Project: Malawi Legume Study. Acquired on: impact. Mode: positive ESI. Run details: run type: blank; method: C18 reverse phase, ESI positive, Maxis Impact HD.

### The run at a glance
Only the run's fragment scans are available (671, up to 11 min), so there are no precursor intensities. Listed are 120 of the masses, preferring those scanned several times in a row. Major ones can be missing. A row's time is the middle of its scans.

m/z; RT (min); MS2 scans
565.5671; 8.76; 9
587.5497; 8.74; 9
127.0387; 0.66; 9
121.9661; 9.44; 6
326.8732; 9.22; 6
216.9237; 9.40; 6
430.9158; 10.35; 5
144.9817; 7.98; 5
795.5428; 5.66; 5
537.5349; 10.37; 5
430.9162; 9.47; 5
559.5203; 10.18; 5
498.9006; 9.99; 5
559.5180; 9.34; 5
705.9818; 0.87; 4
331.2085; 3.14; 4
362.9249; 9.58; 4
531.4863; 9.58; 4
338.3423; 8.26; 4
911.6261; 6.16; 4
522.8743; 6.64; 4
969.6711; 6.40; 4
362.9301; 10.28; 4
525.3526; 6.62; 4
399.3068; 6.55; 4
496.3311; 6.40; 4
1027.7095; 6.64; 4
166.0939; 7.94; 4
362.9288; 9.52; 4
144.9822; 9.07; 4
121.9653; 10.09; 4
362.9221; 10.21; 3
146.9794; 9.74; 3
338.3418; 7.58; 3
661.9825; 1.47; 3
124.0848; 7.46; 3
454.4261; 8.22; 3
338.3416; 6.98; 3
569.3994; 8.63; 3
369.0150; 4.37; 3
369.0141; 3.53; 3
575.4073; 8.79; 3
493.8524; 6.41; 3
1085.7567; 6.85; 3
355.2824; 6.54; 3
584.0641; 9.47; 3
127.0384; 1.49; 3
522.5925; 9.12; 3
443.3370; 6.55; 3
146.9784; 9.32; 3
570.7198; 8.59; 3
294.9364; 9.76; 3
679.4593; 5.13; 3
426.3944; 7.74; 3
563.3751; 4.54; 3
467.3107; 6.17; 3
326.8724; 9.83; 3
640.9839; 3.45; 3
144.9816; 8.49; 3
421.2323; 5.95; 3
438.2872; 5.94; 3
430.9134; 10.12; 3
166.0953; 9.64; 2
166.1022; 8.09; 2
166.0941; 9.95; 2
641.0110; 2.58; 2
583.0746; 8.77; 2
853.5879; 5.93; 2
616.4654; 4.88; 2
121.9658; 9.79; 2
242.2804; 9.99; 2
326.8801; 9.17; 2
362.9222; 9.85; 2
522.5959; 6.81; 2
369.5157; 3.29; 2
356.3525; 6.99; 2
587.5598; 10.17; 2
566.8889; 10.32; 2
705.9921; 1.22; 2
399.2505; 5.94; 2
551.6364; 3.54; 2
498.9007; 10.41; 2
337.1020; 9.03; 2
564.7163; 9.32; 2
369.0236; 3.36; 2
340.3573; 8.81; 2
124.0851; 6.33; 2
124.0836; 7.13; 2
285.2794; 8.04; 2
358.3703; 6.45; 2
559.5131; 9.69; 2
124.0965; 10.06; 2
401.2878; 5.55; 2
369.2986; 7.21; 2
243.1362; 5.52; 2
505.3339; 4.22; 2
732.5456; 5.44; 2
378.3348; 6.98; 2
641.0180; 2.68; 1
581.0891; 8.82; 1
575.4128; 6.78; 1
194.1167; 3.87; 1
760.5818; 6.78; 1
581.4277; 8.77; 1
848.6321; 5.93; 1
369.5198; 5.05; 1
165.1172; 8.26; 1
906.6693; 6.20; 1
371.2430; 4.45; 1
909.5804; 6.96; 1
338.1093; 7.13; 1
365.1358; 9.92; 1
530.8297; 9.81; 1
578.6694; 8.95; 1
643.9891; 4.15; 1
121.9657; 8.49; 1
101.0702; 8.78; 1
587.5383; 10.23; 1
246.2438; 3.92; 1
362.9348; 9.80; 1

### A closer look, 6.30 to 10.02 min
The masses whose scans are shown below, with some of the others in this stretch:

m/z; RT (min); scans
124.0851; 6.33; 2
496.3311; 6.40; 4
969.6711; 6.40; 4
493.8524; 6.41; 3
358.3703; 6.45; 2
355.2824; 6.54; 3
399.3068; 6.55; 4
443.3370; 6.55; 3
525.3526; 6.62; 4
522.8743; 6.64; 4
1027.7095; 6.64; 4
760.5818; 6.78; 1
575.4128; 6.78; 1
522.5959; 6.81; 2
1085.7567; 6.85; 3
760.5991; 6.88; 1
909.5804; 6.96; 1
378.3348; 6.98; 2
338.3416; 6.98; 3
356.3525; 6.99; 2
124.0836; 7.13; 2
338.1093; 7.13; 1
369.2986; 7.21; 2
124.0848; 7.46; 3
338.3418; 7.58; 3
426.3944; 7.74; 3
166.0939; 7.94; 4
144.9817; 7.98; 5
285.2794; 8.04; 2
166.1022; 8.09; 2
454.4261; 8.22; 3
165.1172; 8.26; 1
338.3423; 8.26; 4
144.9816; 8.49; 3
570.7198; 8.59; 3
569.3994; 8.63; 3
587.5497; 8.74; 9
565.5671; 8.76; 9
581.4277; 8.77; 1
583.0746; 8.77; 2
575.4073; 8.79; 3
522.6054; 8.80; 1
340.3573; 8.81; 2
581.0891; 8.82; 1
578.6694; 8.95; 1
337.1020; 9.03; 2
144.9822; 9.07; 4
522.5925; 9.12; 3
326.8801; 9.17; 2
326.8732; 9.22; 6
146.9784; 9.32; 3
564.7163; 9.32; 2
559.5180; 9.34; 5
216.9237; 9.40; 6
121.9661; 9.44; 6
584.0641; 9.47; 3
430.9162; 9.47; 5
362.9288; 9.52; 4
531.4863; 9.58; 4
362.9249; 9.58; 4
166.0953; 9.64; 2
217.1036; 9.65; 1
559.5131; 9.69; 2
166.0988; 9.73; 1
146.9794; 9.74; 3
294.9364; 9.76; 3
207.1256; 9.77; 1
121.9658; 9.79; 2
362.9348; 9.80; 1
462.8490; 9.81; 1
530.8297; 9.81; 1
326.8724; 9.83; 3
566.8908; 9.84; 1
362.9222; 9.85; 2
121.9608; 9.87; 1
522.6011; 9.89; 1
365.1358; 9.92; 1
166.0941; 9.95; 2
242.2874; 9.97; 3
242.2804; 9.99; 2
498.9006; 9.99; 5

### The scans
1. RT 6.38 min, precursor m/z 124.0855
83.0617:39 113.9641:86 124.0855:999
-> Ion formula probably C4H11N3Na+. This scan alone may not settle the call.

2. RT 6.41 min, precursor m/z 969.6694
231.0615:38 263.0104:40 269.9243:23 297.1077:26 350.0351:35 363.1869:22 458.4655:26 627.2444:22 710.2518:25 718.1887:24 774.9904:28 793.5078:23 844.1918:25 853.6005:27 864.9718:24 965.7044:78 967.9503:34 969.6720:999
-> Composition C48H98NaO17+; not identified further. This ion alone may not settle the call.

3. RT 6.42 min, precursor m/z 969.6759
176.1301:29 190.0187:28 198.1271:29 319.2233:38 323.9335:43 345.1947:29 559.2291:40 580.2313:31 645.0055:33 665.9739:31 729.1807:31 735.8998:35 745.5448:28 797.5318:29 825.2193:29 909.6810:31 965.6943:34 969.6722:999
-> Composition C48H98NaO17+; not identified further. This ion alone may not settle the call.

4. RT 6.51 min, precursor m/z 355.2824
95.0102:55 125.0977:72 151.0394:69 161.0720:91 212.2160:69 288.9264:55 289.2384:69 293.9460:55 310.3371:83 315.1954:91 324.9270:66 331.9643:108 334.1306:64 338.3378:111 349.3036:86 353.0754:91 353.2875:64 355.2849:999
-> Ion formula probably C21H39O4+. This scan alone may not settle the call.

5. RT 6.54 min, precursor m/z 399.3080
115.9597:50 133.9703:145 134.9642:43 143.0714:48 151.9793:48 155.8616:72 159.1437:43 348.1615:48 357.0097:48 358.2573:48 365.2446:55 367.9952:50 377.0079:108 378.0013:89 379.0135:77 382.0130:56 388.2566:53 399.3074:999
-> Ion formula probably C21H44NaO5+. This ion alone may not settle the call.

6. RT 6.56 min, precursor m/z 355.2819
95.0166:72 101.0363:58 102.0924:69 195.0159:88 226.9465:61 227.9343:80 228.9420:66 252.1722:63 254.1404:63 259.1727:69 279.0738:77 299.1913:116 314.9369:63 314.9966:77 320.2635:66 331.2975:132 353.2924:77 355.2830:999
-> Ion formula probably C21H39O4+. This scan alone may not settle the call.

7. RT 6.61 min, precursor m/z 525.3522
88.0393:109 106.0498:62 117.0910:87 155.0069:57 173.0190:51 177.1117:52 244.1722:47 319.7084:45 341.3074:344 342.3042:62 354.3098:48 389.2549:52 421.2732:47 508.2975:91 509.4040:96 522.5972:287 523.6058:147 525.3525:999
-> Low-mass fragments fit 106.0498 C3H8NO3+, 88.0393 C3H6NO2+. No formula scored well. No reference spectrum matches.

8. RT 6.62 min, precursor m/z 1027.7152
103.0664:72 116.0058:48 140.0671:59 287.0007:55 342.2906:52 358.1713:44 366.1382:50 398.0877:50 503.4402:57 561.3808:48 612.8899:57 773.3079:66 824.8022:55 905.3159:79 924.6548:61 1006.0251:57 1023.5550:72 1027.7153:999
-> Ion formula probably C51H104NaO18+. This ion alone may not settle the call.

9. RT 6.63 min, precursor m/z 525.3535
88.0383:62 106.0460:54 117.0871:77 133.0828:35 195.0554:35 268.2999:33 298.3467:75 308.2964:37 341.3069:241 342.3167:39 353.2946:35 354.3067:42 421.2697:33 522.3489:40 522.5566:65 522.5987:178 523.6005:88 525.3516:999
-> Low-mass fragments fit 88.0383 C3H6NO2+. No formula scored well. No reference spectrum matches.

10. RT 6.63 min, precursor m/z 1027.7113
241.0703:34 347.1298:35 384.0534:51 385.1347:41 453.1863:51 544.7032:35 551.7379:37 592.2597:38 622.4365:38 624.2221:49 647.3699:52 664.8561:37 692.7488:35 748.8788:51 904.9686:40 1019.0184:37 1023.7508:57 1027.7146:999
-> Ion formula probably C51H104NaO18+. This ion alone may not settle the call.

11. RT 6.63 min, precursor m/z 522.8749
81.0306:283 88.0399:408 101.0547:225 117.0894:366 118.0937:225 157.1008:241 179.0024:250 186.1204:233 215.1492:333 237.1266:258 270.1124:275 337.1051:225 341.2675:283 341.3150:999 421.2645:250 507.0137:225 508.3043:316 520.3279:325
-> Low-mass fragments fit 157.1008 C12H13+, 88.0399 C3H6NO2+. No formula scored well. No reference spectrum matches.

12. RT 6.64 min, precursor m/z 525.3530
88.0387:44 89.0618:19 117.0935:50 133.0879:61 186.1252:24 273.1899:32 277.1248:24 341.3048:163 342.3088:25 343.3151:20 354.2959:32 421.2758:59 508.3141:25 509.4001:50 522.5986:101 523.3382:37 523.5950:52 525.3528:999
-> Low-mass fragments fit 88.0387 C3H6NO2+. No formula scored well. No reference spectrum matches.

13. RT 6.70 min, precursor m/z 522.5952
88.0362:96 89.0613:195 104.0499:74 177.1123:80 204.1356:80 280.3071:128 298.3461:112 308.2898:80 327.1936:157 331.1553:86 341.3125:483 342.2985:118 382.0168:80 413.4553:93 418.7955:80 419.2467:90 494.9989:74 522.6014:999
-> Ion formula probably C36H76N+. This scan alone may not settle the call.

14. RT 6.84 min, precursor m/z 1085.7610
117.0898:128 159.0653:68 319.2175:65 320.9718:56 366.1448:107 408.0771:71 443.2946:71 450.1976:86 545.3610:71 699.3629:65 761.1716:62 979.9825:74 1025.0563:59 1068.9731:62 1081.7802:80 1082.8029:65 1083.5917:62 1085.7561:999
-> Ion formula probably C54H110NaO19+. This ion alone may not settle the call.

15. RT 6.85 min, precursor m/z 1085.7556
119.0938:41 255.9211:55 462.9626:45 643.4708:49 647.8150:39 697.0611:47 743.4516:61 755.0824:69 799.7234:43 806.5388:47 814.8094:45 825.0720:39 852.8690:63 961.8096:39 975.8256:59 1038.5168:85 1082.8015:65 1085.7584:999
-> Composition C54H110NaO19+; not identified further. This ion alone may not settle the call.

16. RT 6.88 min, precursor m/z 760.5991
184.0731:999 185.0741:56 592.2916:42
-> A weak lead: SM 36:3;O3, C41H79N2O7P, [M+NH4]+. This scan alone may not settle the call.

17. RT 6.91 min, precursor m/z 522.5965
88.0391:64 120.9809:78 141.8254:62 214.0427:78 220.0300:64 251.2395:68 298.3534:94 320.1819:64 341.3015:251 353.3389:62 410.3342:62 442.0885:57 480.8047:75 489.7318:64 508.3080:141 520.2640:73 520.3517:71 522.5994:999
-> Ion formula probably C36H76N+.

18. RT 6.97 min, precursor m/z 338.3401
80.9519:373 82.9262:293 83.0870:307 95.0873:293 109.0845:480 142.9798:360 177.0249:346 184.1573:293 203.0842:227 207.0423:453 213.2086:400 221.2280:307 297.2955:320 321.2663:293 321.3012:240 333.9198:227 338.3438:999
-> Ion formula probably C22H44NO+. This scan alone may not settle the call.

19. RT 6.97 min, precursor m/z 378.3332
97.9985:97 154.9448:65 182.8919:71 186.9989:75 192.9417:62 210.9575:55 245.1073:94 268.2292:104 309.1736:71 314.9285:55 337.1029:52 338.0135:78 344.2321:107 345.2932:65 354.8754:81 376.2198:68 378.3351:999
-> Composition C22H45NNaO2+; not identified further. This ion alone may not settle the call.

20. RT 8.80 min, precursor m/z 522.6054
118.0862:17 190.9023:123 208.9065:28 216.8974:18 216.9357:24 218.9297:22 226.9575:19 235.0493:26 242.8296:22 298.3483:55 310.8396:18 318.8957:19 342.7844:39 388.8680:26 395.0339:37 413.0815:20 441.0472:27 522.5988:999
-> Low-mass fragments fit 118.0862 C5H12NO2+. No formula scored well. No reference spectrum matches.

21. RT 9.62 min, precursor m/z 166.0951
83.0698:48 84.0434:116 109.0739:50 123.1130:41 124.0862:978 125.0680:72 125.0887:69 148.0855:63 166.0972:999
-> Ion formula probably C10H13O2+. The selected precursor is its M+1 isotope peak.

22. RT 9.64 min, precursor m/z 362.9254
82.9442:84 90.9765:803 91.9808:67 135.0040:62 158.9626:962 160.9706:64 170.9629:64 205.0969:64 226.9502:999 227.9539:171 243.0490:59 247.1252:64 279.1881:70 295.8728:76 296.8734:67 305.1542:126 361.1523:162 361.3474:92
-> Likely salt cluster ion.

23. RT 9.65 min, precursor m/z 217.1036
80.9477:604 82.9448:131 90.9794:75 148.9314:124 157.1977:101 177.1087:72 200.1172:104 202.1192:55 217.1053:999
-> Likely inorganic or metal-containing ion.

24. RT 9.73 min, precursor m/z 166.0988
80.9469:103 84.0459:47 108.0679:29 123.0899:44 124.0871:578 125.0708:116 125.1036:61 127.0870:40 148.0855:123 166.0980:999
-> Mass differences fit C2H2O to 124.0871. Tentative formulas, best first: C8H12N3O+, score 0.44. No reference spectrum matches.

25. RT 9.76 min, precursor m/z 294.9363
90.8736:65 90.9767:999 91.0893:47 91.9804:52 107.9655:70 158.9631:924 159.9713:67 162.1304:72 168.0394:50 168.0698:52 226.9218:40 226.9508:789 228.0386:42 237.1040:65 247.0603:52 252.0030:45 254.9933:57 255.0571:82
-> Likely salt cluster ion.

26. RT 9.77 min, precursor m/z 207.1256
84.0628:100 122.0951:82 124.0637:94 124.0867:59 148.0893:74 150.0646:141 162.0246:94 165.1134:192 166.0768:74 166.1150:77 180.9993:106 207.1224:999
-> Composition C10H15N4O+; not identified further. This scan alone may not settle the call.

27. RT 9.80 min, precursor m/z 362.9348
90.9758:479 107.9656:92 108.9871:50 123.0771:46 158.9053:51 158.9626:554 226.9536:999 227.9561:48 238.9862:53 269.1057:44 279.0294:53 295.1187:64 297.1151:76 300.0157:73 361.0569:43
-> Likely inorganic or metal-containing ion.

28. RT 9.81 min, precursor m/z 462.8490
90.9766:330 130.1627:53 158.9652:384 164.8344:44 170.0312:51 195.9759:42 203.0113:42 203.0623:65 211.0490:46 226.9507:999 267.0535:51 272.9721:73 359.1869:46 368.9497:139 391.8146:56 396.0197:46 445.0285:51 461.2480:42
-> Likely inorganic or metal-containing ion. This scan alone may not settle the call.

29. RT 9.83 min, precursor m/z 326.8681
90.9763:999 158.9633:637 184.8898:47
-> Likely inorganic or metal-containing ion. This scan alone may not settle the call.

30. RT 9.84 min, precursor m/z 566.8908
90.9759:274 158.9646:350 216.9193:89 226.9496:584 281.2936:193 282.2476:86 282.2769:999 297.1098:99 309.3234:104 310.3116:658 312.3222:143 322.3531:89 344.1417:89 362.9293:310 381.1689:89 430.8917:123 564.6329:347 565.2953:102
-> Likely salt cluster ion. This scan alone may not settle the call.

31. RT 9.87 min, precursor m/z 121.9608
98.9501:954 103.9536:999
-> Likely inorganic or metal-containing ion.

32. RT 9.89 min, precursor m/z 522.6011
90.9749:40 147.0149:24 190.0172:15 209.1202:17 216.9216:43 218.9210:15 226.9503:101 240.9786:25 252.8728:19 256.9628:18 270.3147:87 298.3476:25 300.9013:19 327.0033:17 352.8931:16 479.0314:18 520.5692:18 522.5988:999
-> Ion formula probably C36H76N+. This scan alone may not settle the call.

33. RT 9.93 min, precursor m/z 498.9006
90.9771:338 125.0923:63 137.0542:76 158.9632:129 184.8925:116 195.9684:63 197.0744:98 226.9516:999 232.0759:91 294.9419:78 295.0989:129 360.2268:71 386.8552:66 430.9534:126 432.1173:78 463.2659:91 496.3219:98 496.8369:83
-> Likely salt cluster ion. This scan alone may not settle the call.

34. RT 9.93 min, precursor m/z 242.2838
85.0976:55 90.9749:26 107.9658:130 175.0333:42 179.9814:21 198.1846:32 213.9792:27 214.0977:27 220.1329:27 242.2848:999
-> Ion formula probably C16H36N+.

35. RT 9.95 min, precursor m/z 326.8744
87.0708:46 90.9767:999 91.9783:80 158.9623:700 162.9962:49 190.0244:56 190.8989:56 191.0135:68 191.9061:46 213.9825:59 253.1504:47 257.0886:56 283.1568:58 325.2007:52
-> Likely inorganic or metal-containing ion.

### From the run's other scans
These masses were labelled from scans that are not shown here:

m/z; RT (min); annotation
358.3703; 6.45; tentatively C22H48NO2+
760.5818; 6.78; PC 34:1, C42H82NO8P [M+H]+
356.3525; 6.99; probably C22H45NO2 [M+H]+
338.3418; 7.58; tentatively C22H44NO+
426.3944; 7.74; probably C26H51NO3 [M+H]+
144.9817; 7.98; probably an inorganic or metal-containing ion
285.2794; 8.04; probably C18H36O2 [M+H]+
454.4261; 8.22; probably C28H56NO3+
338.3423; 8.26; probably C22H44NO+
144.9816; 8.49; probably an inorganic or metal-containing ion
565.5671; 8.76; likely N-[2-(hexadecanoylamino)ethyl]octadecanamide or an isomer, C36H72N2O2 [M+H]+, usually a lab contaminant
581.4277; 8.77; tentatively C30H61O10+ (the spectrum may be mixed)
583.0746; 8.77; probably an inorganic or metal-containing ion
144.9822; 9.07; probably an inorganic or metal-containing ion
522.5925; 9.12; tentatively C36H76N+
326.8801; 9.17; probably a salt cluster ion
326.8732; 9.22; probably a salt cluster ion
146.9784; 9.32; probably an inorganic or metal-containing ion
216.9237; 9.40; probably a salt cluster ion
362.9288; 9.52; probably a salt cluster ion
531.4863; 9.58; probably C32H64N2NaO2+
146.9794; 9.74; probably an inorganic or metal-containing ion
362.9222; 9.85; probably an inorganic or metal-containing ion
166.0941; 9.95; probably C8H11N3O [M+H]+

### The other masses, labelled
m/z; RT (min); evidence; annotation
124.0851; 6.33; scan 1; tentatively C4H11N3Na+
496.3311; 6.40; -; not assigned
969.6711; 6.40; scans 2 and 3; probably C48H98NaO17+
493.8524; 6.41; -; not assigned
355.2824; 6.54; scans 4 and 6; tentatively C21H39O4+
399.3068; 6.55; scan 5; tentatively C21H44NaO5+
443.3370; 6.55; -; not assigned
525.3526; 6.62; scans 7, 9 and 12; not assigned
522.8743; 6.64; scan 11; not assigned
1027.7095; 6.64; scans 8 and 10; tentatively C51H104NaO18+
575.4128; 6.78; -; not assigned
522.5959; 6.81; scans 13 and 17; tentatively C36H76N+
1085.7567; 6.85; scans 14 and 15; tentatively C54H110NaO19+
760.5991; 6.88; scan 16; tentatively SM 36:3;O3, C41H79N2O7P [M+NH4]+
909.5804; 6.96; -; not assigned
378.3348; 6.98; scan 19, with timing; probably [M+Na]+ of the molecule that gives 356.3525 (C22H45NO2)
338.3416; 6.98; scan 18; tentatively C22H44NO+
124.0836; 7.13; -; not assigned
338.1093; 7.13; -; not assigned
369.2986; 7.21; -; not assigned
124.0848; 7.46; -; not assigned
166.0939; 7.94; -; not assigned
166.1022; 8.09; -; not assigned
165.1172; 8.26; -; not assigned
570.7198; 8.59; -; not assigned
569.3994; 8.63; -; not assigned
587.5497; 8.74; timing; probably [M+Na]+ of the molecule that gives 565.5671 (likely N-[2-(hexadecanoylamino)ethyl]octadecanamide or an isomer), usually a lab contaminant
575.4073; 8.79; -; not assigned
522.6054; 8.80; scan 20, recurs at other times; not assigned (perhaps background, or a peak's tail)
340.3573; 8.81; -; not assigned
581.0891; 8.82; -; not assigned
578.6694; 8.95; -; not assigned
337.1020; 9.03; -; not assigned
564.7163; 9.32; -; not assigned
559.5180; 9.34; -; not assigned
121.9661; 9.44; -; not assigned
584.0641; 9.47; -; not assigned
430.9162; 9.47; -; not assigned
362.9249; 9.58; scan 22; probably a salt cluster ion
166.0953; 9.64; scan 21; perhaps an isotope peak of C10H13O2+
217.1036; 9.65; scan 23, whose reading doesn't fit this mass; not assigned
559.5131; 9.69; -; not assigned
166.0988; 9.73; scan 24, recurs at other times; not assigned (perhaps background, or a peak's tail)
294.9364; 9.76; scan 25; probably a salt cluster ion
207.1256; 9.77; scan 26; probably C10H15N4O+
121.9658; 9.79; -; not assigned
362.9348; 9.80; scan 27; probably an inorganic or metal-containing ion
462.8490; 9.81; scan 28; probably an inorganic or metal-containing ion
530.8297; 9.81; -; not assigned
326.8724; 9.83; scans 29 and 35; probably an inorganic or metal-containing ion
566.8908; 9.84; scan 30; probably a salt cluster ion
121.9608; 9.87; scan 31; probably an inorganic or metal-containing ion
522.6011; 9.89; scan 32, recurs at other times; tentatively C36H76N+ (perhaps background, or a peak's tail)
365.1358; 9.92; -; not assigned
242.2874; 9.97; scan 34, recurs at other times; tentatively C16H36N+ (perhaps background, or a peak's tail)
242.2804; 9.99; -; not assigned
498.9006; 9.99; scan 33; probably a salt cluster ion

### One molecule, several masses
- At 6.99 min, 2 masses probably come from one molecule, C22H45NO2: 356.3525 [M+H]+ and 378.3348 [M+Na]+.
- At 8.76 min, 2 masses probably come from one molecule, likely N-[2-(hexadecanoylamino)ethyl]octadecanamide or an isomer (C36H72N2O2), usually a lab contaminant: 565.5671 [M+H]+ and 587.5497 [M+Na]+.